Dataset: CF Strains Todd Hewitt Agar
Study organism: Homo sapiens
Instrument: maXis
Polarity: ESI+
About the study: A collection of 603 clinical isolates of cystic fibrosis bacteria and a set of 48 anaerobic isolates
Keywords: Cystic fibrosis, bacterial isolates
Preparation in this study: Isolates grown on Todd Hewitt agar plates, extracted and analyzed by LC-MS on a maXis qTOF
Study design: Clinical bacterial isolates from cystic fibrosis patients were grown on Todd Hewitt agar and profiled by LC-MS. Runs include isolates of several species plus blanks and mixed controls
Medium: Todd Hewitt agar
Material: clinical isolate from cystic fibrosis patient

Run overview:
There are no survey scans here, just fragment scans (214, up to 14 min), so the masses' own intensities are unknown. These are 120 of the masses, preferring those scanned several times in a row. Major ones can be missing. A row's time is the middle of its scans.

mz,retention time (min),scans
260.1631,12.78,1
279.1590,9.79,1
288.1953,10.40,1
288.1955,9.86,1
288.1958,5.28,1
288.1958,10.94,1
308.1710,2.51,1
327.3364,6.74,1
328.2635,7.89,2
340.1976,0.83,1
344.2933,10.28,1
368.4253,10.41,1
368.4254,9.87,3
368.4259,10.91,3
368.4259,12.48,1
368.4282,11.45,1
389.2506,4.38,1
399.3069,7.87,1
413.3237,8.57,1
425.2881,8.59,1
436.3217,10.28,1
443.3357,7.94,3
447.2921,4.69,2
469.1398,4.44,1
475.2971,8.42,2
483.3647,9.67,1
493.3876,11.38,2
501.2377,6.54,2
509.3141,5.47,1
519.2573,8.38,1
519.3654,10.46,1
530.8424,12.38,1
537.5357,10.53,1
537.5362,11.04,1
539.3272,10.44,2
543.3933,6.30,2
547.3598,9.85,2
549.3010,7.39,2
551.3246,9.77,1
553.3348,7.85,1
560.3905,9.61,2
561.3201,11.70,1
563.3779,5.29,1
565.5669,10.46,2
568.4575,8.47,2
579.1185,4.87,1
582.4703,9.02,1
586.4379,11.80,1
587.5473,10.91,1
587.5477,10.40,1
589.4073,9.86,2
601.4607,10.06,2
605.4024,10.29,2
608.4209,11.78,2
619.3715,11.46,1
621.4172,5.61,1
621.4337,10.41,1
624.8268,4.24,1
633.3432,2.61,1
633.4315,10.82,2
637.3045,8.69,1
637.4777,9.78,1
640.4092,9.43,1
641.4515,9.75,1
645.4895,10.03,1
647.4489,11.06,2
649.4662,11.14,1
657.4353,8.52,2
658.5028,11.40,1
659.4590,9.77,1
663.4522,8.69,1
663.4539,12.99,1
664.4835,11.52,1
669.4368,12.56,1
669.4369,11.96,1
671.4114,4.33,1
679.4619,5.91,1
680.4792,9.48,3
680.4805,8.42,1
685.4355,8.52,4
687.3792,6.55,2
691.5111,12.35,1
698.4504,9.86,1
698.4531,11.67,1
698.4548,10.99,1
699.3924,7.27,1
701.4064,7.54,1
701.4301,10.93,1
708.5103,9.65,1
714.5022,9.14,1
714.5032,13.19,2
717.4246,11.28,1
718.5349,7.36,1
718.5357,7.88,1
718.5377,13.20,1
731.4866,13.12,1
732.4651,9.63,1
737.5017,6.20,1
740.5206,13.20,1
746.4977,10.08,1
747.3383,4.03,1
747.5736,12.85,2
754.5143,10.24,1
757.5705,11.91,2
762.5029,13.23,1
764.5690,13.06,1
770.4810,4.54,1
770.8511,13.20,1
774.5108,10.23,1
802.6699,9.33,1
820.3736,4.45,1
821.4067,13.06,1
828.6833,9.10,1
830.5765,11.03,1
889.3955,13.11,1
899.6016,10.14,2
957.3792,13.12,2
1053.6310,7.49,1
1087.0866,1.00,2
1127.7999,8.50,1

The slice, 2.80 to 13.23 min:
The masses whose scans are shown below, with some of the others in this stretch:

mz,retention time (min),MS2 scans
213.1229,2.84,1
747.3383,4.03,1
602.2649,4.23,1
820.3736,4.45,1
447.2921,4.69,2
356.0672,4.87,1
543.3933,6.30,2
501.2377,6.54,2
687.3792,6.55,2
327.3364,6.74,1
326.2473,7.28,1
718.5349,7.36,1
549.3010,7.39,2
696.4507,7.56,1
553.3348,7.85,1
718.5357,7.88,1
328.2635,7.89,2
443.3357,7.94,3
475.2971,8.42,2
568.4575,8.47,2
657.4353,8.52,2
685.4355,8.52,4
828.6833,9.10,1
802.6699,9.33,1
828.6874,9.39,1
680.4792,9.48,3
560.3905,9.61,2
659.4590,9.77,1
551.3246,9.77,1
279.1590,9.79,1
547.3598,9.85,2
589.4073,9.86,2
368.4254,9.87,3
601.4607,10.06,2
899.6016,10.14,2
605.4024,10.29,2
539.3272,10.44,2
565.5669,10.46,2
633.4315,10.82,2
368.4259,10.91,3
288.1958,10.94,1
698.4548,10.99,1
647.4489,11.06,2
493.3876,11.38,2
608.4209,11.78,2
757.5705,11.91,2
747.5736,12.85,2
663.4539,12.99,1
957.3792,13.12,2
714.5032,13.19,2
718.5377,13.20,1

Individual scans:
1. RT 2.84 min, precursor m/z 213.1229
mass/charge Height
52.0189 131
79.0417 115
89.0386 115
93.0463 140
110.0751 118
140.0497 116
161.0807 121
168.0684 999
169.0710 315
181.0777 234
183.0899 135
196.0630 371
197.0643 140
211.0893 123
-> By mass alone: 52.0189 C3H2N+. Formula: undetermined. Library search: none.

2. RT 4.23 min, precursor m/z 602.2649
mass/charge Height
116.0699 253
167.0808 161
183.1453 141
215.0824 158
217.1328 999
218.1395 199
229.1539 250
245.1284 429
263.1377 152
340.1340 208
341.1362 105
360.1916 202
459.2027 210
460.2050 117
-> Likely formula C29H39N5O7S ([M+H]+, ion C29H40N5O7S+). Confidence 0.91.
Chance of each structure for C29H39N5O7S [M+H]+:
CSCCC(NC(=O)C1CCC(=O)N1)C(=O)N1CCCC1C(=O)NC(Cc1ccccc1)C(=O)N1CCCC1C(=O)O (in silico): 15%
other: 85%

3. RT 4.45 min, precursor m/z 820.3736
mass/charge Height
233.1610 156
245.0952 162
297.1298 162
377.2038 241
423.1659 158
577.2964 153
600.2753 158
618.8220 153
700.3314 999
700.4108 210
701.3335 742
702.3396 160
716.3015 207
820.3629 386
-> Likely formula C40H55N5O12 ([M+Na]+, ion C40H55N5NaO12+). This ion alone may not settle the call. Confidence 0.73.

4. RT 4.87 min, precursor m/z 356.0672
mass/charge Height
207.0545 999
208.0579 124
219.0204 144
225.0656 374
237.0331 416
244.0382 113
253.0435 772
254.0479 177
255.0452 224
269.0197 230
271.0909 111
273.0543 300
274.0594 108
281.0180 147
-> Level 4: C15H12F3N3O2S | [M+H]+.

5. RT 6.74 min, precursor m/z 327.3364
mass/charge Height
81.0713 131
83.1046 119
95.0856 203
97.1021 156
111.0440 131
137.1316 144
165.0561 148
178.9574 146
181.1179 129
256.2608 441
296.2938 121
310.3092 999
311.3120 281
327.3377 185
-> Likely formula C20H42N2O ([M+H]+, ion C20H43N2O+). Confidence 0.95.
Chance of each structure for C20H42N2O [M+H]+:
palmitoylputrescine, CCCCCCCCCCCCCCCC(=O)NCCCCN: 14%
N-(2-aminoethyl)octadecanamide, CCCCCCCCCCCCCCCCCC(=O)NCCN: 6%
4-amino-N-hexadecylbutanamide, CCCCCCCCCCCCCCCCNC(=O)CCCN: 4%
other: 76%

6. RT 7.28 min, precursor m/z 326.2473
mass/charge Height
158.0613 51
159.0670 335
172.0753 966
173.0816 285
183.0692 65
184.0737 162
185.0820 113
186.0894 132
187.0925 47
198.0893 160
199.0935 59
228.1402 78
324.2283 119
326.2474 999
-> Likely formula C22H31NO ([M+H]+, ion C22H32NO+). Confidence 0.91. Class: Quinolines and derivatives.

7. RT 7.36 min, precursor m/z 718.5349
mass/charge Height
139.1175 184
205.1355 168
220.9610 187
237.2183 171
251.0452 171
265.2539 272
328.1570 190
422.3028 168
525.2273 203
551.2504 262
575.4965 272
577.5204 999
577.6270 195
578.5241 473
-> Level 3: PE 34:1 | C39H76NO8P | [M+H]+. Sum composition; the individual chains are not resolved.

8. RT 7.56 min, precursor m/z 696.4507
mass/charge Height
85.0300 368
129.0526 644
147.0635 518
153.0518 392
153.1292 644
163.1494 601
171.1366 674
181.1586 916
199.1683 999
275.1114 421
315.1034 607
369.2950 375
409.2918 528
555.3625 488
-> Tentative composition C34H66NO13+.

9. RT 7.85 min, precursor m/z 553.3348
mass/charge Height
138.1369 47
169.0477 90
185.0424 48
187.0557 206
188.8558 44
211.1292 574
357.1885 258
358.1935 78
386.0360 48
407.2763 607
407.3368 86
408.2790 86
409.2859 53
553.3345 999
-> Likely formula C28H50O9 ([M+Na]+, ion C28H50NaO9+). Confidence 0.93.
Chance of each structure for C28H50O9 [M+Na]+:
CCCCCCC=CCC(CC(=O)OC(CCCCCCC)CC(=O)O)OC1OC(C)C(O)C(O)C1O: 12%
CCCCCCCC=CC(CC(=O)O)OC(=O)CC(CCCCCCC)OC1OC(C)C(O)C(O)C1O (in silico): 11%
other: 77%

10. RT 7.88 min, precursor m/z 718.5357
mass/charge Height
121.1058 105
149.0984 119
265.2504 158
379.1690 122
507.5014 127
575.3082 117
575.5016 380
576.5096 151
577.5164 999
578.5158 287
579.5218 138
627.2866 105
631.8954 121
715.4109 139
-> phosphatidylethanolamine; PE 34:1; C39H76NO8P; [M+H]+. Sum composition; the individual chains are not resolved.

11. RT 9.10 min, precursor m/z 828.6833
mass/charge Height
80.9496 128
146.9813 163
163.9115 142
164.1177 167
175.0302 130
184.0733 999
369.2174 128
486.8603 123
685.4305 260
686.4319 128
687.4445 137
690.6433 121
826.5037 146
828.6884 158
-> A weak lead: PC O-40:2, C48H94NO7P, [M+H]+. Some main peaks are unassigned, so the spectrum may be mixed.

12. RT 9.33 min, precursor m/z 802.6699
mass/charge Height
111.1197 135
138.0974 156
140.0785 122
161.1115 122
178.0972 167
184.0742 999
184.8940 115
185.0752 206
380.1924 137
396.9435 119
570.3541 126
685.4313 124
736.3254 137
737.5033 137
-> Lipid: PC O-38:1 (C46H92NO7P, [M+H]+). Sum composition; the individual chains are not resolved.

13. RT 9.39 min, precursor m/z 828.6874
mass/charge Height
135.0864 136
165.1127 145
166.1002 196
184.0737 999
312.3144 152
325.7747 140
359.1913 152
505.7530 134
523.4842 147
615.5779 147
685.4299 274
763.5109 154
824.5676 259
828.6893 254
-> ether phosphatidylcholine; PC O-40:2; C48H94NO7P; [M+H]+.

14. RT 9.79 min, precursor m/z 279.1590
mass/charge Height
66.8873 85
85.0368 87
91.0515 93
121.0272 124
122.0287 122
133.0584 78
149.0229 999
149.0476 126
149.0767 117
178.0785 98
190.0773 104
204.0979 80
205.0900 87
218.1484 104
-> Likely formula C16H22O4 ([M+H]+, ion C16H23O4+). Confidence 0.91. Class: Benzene and substituted derivatives.

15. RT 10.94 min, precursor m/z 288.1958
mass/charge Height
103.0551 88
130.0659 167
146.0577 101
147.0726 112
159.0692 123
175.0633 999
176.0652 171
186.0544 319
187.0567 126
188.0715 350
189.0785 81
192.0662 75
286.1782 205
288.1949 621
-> Composition C18H26NO2+; not identified further. Confidence 0.98.

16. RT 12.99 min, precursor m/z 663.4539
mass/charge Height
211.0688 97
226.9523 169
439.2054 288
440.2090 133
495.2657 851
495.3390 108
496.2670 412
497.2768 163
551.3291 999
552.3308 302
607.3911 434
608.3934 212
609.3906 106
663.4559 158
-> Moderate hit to Tris(2,4-di-tert-butylphenyl)phosphate, CC(C)(C)c1ccc(OP(=O)(Oc2ccc(C(C)(C)C)cc2C(C)(C)C)Oc2ccc(C(C)(C)C)cc2C(C)(C)C)c(C(C)(C)C)c1; C42H63O4P as [M+H]+. The formula is firmer than the structure.

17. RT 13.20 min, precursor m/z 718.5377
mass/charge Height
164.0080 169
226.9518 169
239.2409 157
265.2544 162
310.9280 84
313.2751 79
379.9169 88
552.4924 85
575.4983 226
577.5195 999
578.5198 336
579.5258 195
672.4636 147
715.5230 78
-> [M+H]+ of PE 34:1, C39H76NO8P (rule-based lipid annotation).

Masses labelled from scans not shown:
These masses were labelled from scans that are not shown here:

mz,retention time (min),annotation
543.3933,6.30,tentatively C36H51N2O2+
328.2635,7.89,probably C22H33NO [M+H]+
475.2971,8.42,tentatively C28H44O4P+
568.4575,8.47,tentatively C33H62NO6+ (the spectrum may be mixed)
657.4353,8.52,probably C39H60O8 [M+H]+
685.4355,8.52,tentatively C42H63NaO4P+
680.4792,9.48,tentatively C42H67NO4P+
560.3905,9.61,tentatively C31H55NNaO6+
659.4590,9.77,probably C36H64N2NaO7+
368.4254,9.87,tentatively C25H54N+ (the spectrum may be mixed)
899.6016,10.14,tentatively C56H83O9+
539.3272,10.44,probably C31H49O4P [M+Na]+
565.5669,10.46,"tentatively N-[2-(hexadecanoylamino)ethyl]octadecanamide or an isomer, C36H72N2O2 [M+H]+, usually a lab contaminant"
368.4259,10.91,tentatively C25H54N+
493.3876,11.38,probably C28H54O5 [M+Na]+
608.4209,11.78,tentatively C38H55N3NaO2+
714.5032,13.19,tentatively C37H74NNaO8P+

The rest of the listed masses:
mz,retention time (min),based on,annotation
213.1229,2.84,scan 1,not assigned
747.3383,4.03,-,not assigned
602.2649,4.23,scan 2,probably C29H39N5O7S [M+H]+
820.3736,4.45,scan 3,probably C40H55N5O12 [M+Na]+
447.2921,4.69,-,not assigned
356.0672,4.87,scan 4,probably C15H12F3N3O2S [M+H]+
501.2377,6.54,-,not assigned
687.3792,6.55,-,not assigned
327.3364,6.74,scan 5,probably C20H42N2O [M+H]+
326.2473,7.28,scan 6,probably C22H31NO [M+H]+
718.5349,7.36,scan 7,"PE 34:1, C39H76NO8P [M+H]+"
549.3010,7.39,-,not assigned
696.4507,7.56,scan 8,tentatively C34H66NO13+
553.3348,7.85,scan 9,probably C28H50O9 [M+Na]+
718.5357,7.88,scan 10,"PE 34:1, C39H76NO8P [M+H]+"
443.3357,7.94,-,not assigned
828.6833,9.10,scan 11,"tentatively PC O-40:2, C48H94NO7P [M+H]+ (the spectrum may be mixed)"
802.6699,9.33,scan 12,"PC O-38:1, C46H92NO7P [M+H]+"
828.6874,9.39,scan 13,"PC O-40:2, C48H94NO7P [M+H]+"
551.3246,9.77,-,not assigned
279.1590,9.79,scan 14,probably C16H22O4 [M+H]+
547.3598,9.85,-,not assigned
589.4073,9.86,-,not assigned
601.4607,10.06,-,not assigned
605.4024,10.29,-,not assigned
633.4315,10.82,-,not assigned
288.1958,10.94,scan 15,C18H26NO2+
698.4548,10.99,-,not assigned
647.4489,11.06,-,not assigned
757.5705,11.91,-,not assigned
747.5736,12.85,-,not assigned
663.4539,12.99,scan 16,"tentatively Tris(2,4-di-tert-butylphenyl)phosphate or an isomer, C42H63O4P [M+H]+, usually a lab contaminant"
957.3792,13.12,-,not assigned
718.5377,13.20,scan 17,"PE 34:1, C39H76NO8P [M+H]+"